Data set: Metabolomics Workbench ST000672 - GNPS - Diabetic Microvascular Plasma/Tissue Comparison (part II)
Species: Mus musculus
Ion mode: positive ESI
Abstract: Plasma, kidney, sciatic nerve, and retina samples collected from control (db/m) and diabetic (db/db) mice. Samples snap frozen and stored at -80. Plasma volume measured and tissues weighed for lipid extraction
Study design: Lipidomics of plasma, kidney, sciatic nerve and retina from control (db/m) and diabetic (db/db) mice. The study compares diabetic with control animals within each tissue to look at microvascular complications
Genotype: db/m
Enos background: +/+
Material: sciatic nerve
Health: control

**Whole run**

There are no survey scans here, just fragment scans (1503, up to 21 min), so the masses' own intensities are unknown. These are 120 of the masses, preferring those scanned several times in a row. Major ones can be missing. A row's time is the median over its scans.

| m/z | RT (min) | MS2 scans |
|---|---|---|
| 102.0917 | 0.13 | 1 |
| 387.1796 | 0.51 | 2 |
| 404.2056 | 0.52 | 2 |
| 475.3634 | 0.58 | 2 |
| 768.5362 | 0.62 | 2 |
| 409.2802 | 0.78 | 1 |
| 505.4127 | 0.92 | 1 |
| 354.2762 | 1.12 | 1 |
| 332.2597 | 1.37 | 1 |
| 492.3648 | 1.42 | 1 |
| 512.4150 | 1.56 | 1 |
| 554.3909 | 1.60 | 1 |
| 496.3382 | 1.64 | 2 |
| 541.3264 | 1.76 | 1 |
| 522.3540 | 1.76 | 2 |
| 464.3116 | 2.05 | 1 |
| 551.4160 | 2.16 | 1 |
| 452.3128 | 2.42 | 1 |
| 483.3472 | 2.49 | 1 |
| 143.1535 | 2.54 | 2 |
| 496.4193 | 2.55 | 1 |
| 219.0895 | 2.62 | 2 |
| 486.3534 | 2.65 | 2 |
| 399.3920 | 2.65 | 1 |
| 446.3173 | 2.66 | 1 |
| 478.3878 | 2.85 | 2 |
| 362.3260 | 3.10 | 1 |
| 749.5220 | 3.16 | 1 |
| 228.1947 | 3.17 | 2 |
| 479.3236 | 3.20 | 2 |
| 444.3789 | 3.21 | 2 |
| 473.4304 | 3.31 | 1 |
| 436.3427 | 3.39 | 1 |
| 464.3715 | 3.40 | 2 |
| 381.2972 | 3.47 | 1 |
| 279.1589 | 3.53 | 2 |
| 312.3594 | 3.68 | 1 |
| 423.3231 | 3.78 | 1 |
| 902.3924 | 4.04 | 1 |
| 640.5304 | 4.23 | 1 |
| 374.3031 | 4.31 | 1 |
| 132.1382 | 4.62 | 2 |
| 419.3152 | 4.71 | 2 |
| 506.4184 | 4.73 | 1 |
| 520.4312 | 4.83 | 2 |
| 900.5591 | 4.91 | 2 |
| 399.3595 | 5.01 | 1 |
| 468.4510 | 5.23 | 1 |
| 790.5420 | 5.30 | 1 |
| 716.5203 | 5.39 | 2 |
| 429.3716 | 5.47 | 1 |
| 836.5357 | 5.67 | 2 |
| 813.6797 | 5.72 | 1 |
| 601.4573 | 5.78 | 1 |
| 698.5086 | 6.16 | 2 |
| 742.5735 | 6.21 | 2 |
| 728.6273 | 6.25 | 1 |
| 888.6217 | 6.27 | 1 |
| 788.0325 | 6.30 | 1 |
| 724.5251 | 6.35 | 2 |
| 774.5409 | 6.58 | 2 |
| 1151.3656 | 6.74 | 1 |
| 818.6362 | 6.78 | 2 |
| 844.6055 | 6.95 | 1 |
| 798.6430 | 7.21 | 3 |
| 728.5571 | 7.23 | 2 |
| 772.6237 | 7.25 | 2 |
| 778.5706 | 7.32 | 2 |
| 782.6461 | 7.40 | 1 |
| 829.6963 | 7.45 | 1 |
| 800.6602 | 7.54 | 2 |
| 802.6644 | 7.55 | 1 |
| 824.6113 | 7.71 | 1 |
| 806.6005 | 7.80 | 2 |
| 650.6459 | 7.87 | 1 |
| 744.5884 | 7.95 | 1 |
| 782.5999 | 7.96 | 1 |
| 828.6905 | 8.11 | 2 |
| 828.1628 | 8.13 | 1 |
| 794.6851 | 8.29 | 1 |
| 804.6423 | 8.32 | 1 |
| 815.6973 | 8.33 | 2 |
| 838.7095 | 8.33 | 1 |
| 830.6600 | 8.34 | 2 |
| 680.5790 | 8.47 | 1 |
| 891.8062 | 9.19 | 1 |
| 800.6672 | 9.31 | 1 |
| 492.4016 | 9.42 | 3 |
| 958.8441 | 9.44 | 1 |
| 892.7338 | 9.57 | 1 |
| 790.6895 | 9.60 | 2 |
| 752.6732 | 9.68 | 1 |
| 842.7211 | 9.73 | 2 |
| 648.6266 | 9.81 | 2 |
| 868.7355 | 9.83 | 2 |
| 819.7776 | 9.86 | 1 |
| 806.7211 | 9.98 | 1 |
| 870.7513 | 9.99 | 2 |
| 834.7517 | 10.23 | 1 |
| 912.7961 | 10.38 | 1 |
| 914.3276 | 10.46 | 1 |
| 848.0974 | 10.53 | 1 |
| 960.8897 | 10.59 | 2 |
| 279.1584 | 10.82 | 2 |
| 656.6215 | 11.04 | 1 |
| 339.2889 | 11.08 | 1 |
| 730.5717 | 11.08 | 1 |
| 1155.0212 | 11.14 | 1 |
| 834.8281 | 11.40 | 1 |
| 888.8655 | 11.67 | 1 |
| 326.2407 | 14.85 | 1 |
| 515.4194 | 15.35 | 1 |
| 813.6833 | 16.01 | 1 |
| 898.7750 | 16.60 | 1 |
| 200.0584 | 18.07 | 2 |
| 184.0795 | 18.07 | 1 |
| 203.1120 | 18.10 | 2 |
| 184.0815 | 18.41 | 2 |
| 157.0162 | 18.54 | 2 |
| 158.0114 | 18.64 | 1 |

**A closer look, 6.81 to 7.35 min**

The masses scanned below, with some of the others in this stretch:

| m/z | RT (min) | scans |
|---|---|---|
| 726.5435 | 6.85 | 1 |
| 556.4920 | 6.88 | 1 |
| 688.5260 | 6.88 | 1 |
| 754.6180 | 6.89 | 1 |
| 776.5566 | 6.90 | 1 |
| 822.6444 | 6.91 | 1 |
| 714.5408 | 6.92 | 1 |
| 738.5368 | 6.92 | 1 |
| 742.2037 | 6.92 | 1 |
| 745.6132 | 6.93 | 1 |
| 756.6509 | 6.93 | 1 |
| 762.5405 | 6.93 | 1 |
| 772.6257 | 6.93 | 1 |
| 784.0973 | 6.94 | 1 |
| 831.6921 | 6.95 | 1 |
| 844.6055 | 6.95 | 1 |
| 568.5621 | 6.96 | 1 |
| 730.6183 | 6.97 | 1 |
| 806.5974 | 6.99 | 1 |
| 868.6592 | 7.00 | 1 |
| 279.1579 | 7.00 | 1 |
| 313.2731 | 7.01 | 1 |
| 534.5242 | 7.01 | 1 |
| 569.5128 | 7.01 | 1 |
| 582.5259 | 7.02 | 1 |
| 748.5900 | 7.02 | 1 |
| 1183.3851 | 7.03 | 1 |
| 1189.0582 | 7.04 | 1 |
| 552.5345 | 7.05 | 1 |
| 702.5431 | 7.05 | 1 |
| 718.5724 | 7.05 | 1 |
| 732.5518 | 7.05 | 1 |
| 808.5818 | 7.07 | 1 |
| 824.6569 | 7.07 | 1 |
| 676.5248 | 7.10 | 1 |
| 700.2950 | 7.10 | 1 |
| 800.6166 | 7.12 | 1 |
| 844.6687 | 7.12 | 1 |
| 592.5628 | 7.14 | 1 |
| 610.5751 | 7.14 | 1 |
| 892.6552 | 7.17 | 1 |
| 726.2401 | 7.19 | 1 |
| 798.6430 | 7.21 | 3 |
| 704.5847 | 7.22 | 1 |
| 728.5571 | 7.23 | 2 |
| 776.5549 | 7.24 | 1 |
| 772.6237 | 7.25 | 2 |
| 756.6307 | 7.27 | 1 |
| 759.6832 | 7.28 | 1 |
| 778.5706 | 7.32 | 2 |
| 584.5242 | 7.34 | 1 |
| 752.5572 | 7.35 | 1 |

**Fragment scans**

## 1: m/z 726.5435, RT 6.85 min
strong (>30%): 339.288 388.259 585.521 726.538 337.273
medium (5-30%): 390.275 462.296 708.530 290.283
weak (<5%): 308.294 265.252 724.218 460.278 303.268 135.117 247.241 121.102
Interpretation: Ion C41H77NO7P+, likely [M+H]+ of C41H76NO7P; structure open. Likely class: Glycerophospholipids.
Peak formulas, by exact mass:
265.252 C18H33O+
290.283 C20H36N+
308.294 C20H38NO+
337.273 C21H37O3+
339.288 C21H39O3+
388.259 C20H39NO4P+
390.275 C20H41NO4P+
462.296 C23H45NO6P+
585.521 C39H69O3+ (loss of C2H8NO4P)
708.530 C41H75NO6P+ (loss of H2O)
726.538 C41H77NO7P+ precursor

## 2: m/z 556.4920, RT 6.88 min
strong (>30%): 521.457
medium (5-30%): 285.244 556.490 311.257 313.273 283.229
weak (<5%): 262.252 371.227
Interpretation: Ion C33H66NO5+, likely [M+NH4]+ of C33H62O5; structure open. Likely class: Glycerolipids.
Peak formulas, by exact mass:
262.252 C18H32N+
285.244 C17H33O3+
311.257 C19H35O3+
313.273 C19H37O3+
521.457 C33H61O4+ (loss of H2O + NH3)
556.490 C33H66NO5+ precursor

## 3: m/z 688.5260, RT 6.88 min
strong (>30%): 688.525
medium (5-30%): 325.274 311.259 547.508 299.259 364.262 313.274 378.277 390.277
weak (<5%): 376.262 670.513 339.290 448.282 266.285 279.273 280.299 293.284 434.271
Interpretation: Ion C38H75NO7P+, likely [M+H]+ of C38H74NO7P; structure open. Likely class: Glycerophospholipids.
Peak formulas, by exact mass:
266.285 C18H36N+
299.259 C18H35O3+
311.259 C19H35O3+
313.274 C19H37O3+
325.274 C20H37O3+
339.290 C21H39O3+
390.277 C20H41NO4P+
448.282 C22H43NO6P+
547.508 C36H67O3+ (loss of C2H8NO4P)
670.513 C38H73NO6P+ (loss of H2O)
688.525 C38H75NO7P+ precursor

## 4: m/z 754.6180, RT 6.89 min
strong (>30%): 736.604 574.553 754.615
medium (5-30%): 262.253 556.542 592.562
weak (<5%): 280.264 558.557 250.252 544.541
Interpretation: A weak lead: HexCer 38:2;O2, C44H83NO8, [M+H]+.
Peak formulas, by exact mass:
262.253 C18H32N+
574.553 C38H72NO2+ (loss of C6H12O6)
736.604 C44H82NO7+ (loss of H2O)
754.615 C44H84NO8+ precursor

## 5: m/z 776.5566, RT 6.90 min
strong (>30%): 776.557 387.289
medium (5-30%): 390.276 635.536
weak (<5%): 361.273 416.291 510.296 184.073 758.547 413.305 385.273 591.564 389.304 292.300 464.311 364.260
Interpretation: Ion formula C45H79NO7P+; adduct and structure open. Likely class: Glycerophospholipids.
Peak formulas, by exact mass:
184.073 C5H15NO4P+
361.273 C23H37O3+
387.289 C25H39O3+
390.276 C20H41NO4P+
416.291 C22H43NO4P+
510.296 C27H45NO6P+
758.547 C45H77NO6P+ (loss of H2O)
776.557 C45H79NO7P+ precursor

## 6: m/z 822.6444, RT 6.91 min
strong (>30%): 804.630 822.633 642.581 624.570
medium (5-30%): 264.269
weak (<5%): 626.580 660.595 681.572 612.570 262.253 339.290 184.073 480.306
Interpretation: [M+H]+ of HexCer 42:4;O3, C48H87NO9.
Peak formulas, by exact mass:
264.269 C18H34N+
624.570 C42H74NO2+ (loss of C6H14O7)
642.581 C42H76NO3+ (loss of C6H12O6)
804.630 C48H86NO8+ (loss of H2O)

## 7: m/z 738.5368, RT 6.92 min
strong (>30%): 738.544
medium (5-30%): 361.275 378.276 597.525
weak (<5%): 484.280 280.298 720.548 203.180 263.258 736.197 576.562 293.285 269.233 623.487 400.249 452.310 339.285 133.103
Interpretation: Ion C42H77NO7P+, likely [M+H]+ of C42H76NO7P; structure open. Likely class: Glycerophospholipids.
Peak formulas, by exact mass:
203.180 C15H23+
280.298 C19H38N+
293.285 C20H37O+
361.275 C23H37O3+
378.276 C19H41NO4P+
484.280 C25H43NO6P+
597.525 C40H69O3+ (loss of C2H8NO4P)
738.544 C42H77NO7P+ precursor

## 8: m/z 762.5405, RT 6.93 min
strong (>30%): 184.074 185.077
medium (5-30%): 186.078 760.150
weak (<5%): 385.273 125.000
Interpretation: ether phosphatidylcholine; PC O-36:7; C44H76NO7P; [M+H]+.
Peak formulas, by exact mass:
184.074 C5H15NO4P+

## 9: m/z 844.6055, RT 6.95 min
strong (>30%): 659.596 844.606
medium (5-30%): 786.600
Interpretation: Lipid: PS 40:2 (C46H86NO10P, [M+H]+). Only the total of carbons and double bonds is known.
Peak formulas, by exact mass:
659.596 C43H79O4+ (loss of C3H8NO6P)
786.600 C44H85NO8P+ (loss of C2H2O2)
844.606 C46H87NO10P+ precursor

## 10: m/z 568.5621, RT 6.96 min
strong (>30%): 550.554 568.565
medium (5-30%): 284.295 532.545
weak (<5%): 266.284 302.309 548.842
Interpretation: Ion formula C36H74NO3+; adduct and structure open. Likely class: Sphingolipids.
Peak formulas, by exact mass:
266.284 C18H36N+
284.295 C18H38NO+
532.545 C36H70NO+ (loss of 2 H2O)
550.554 C36H72NO2+ (loss of H2O)
568.565 C36H74NO3+ precursor

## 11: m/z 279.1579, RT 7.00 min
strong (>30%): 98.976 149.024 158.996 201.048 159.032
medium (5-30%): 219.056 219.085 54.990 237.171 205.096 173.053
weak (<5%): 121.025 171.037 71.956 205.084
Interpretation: Likely calcium adduct ion: CaC10H27N2O4+.

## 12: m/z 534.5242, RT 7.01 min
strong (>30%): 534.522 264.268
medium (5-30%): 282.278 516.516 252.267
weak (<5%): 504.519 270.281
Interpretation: Ion formula C35H68NO2+; adduct and structure open. Likely class: Sphingolipids.
Peak formulas, by exact mass:
264.268 C18H34N+
282.278 C18H36NO+
516.516 C35H66NO+ (loss of H2O)
534.522 C35H68NO2+ precursor

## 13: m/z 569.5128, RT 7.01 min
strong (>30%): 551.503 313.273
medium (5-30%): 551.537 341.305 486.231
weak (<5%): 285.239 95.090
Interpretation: Ion formula C35H69O5+; adduct and structure open. Likely class: Glycerolipids.
Peak formulas, by exact mass:
313.273 C19H37O3+
341.305 C21H41O3+
551.503 C35H67O4+ (loss of H2O)

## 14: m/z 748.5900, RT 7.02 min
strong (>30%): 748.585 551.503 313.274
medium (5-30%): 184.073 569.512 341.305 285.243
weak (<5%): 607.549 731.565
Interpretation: Lipid: MGDG 16:0_16:0 (C41H78O10, [M+NH4]+). Branching and the place of the chain on the backbone are not determined.
Peak formulas, by exact mass:
285.243 C17H33O3+
313.274 C19H37O3+
341.305 C21H41O3+
551.503 C35H67O4+ (loss of C6H15NO6)
569.512 C35H69O5+ (loss of C6H13NO5)
748.585 C41H82NO10+ precursor

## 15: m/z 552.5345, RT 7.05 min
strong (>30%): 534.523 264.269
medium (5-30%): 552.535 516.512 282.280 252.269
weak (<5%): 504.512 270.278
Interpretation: Cer 18:1;O2/17:0, C35H69NO3, [M+H]+; ceramide by its class-specific fragments.
Peak formulas, by exact mass:
252.269 C17H34N+
264.269 C18H34N+
282.280 C18H36NO+
516.512 C35H66NO+ (loss of 2 H2O)
534.523 C35H68NO2+ (loss of H2O)
552.535 C35H70NO3+ precursor

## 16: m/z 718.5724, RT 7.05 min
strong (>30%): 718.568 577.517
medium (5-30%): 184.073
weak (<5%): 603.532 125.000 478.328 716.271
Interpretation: Level 3: PC O-32:1 | C40H80NO7P | [M+H]+. Sum composition; the individual chains are not resolved.
Peak formulas, by exact mass:
184.073 C5H15NO4P+
577.517 C37H69O4+
603.532 C39H71O4+
718.568 C40H81NO7P+ precursor

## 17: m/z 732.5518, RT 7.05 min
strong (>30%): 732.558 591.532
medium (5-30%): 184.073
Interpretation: Ion formula C40H79NO8P+; adduct and structure open. Likely class: Glycerophospholipids.
Peak formulas, by exact mass:
184.073 C5H15NO4P+
591.532 C38H71O4+ (loss of C2H8NO4P)
732.558 C40H79NO8P+ precursor

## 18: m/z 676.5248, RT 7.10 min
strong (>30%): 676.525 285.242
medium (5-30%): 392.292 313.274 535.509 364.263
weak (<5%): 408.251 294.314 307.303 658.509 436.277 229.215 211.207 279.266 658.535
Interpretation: Ion C37H75NO7P+, likely [M+H]+ of C37H74NO7P; structure open. Likely class: Glycerophospholipids.
Peak formulas, by exact mass:
285.242 C17H33O3+
294.314 C20H40N+
313.274 C19H37O3+
392.292 C20H43NO4P+
408.251 C19H39NO6P+
535.509 C35H67O3+ (loss of C2H8NO4P)
676.525 C37H75NO7P+ precursor

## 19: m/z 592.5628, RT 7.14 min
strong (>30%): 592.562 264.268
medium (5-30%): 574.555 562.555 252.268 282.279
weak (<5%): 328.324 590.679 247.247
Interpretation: Level 3: Cer 18:1;O2/20:1 | C38H73NO3 | [M+H]+.
Peak formulas, by exact mass:
252.268 C17H34N+
264.268 C18H34N+
282.279 C18H36NO+
562.555 C37H72NO2+ (loss of CH2O)
574.555 C38H72NO2+ (loss of H2O)
592.562 C38H74NO3+ precursor

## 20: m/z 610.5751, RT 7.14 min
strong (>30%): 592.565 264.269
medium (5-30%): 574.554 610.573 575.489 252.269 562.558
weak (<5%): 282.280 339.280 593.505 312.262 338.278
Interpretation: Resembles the [M+H]+ spectrum of Cer 35:1;O2 (m/z 552.5350); the precursor differs by +C3H6O. 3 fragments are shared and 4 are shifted. Likely C38H75NO4, observed as [M+H]+. Treat the relationship as a lead only.
Peak formulas, by exact mass:
252.269 C17H34N+
264.269 C18H34N+
282.280 C18H36NO+
562.558 C37H72NO2+ (loss of CH4O2)
574.554 C38H72NO2+ (loss of 2 H2O)
592.565 C38H74NO3+ (loss of H2O)
610.573 C38H76NO4+ precursor

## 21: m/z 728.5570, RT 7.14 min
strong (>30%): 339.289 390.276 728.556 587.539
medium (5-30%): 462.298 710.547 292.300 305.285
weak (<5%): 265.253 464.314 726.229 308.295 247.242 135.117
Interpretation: Ion C41H79NO7P+, likely [M+H]+ of C41H78NO7P; structure open. Likely class: Glycerophospholipids.
Peak formulas, by exact mass:
292.300 C20H38N+
305.285 C21H37O+
339.289 C21H39O3+
462.298 C23H45NO6P+
587.539 C39H71O3+ (loss of C2H8NO4P)
710.547 C41H77NO6P+ (loss of H2O)
728.556 C41H79NO7P+ precursor

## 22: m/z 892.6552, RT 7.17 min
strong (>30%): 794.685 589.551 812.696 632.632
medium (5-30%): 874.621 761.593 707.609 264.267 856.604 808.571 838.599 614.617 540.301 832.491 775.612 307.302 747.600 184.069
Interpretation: Tentative composition C48H94NO11S+. A better scan would help confirm this.
Peak formulas, by exact mass:
264.267 C18H34N+
589.551 C39H73O3+
632.632 C42H82NO2+
707.609 C43H81NO6+•
794.685 C48H92NO7+ (loss of H2O4S)
808.571 C46H82NO8S+
812.696 C48H94NO8+ (loss of SO3)
838.599 C48H86O9S+•
856.604 C48H88O10S+•
874.621 C48H90O11S+•

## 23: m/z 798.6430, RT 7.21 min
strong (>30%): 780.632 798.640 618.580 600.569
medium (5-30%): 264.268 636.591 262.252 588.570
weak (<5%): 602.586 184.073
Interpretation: Ion C46H88NO9+, likely [M+H]+ of C46H87NO9; structure open. Likely class: Sphingolipids.
Peak formulas, by exact mass:
262.252 C18H32N+
264.268 C18H34N+
588.570 C39H74NO2+
600.569 C40H74NO2+ (loss of C6H14O7)
602.586 C40H76NO2+ (loss of C6H12O7)
618.580 C40H76NO3+ (loss of C6H12O6)
636.591 C40H78NO4+ (loss of C6H10O5)
780.632 C46H86NO8+ (loss of H2O)
798.640 C46H88NO9+ precursor

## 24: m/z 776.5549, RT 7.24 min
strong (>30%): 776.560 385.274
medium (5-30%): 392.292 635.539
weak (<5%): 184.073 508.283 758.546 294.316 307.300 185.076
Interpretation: Ion formula C45H79NO7P+; adduct and structure open. Likely class: Glycerophospholipids.
Peak formulas, by exact mass:
184.073 C5H15NO4P+
294.316 C20H40N+
307.300 C21H39O+
508.283 C27H43NO6P+
635.539 C43H71O3+ (loss of C2H8NO4P)
758.546 C45H77NO6P+ (loss of H2O)
776.560 C45H79NO7P+ precursor

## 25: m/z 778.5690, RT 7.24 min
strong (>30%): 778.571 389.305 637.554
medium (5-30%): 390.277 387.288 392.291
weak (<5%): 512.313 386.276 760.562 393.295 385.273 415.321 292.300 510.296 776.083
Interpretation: Ion C45H81NO7P+, likely [M+H]+ of C45H80NO7P; structure open. Likely class: Glycerophospholipids.
Peak formulas, by exact mass:
387.288 C25H39O3+
389.305 C25H41O3+
392.291 C20H43NO4P+
512.313 C27H47NO6P+
760.562 C45H79NO6P+ (loss of H2O)
778.571 C45H81NO7P+ precursor

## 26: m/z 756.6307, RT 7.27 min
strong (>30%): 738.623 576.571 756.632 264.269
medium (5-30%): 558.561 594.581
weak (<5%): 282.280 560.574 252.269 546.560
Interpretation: Fragments are those of a hexosylceramide. Mass fits HexCer 18:1;O2/20:0, C44H85NO8, as [M+H]+.
Peak formulas, by exact mass:
264.269 C18H34N+
282.280 C18H36NO+
558.561 C38H72NO+ (loss of C6H14O7)
576.571 C38H74NO2+ (loss of C6H12O6)
594.581 C38H76NO3+ (loss of C6H10O5)
738.623 C44H84NO7+ (loss of H2O)
756.632 C44H86NO8+ precursor

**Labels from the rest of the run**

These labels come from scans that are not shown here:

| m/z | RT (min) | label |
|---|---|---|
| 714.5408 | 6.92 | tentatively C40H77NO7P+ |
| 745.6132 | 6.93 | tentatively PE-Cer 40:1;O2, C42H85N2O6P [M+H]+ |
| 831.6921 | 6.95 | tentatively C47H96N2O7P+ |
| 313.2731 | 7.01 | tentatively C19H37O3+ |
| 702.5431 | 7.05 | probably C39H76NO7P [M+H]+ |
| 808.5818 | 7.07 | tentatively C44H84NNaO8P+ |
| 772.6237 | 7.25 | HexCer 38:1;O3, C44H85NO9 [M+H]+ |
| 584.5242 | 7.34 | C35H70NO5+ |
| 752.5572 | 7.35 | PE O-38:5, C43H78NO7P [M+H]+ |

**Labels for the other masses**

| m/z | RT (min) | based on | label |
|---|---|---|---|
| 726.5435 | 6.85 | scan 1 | probably C41H76NO7P [M+H]+ |
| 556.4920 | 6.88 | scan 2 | probably C33H62O5 [M+NH4]+ |
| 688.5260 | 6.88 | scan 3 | probably C38H74NO7P [M+H]+ |
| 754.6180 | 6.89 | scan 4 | tentatively HexCer 38:2;O2, C44H83NO8 [M+H]+ |
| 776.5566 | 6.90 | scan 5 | C45H79NO7P+ |
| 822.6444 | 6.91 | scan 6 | HexCer 42:4;O3, C48H87NO9 [M+H]+ |
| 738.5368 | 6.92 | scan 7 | probably C42H76NO7P [M+H]+ |
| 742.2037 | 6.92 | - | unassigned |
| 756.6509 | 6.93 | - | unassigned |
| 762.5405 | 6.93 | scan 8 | PC O-36:7, C44H76NO7P [M+H]+ |
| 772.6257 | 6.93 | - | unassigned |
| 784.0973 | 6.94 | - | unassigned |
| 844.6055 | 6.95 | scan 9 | PS 40:2, C46H86NO10P [M+H]+ |
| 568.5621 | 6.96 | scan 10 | C36H74NO3+ |
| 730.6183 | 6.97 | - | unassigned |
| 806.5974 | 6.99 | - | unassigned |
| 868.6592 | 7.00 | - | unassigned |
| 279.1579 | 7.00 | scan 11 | probably a calcium adduct ion |
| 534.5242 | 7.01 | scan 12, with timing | probably [M+H-H2O]+ of the molecule that gives 552.5345 (Cer 18:1;O2/17:0) |
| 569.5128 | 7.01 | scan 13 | C35H69O5+ |
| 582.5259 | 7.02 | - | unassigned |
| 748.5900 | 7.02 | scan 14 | MGDG 16:0_16:0, C41H78O10 [M+NH4]+ |
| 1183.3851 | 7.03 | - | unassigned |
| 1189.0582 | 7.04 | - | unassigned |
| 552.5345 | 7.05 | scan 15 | Cer 18:1;O2/17:0, C35H69NO3 [M+H]+ |
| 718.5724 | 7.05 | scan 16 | PC O-32:1, C40H80NO7P [M+H]+ |
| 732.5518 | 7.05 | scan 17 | C40H79NO8P+ |
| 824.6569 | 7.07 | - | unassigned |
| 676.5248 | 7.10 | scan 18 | probably C37H74NO7P [M+H]+ |
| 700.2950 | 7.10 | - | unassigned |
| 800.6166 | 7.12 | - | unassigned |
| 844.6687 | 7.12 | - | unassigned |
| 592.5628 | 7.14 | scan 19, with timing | Cer 18:1;O2/20:1, C38H73NO3 [M+H]+, though it may just be [M+H-H2O]+ of the molecule that gives 610.5751 (C38H75NO4) |
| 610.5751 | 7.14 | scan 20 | probably C38H75NO4 [M+H]+ |
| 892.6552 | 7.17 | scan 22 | tentatively C48H94NO11S+ |
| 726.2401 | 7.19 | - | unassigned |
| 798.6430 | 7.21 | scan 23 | probably C46H87NO9 [M+H]+ |
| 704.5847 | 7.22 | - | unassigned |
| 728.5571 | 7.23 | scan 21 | probably C41H78NO7P [M+H]+ |
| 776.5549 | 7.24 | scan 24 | C45H79NO7P+ |
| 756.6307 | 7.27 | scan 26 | HexCer 18:1;O2/20:0, C44H85NO8 [M+H]+ |
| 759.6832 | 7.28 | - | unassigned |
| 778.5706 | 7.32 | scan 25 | probably C45H80NO7P [M+H]+ |

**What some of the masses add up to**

- At 7.05 min, 2 masses probably come from one molecule, Cer 18:1;O2/17:0 (C35H69NO3): 552.5345 [M+H]+ and 534.5242 [M+H-H2O]+.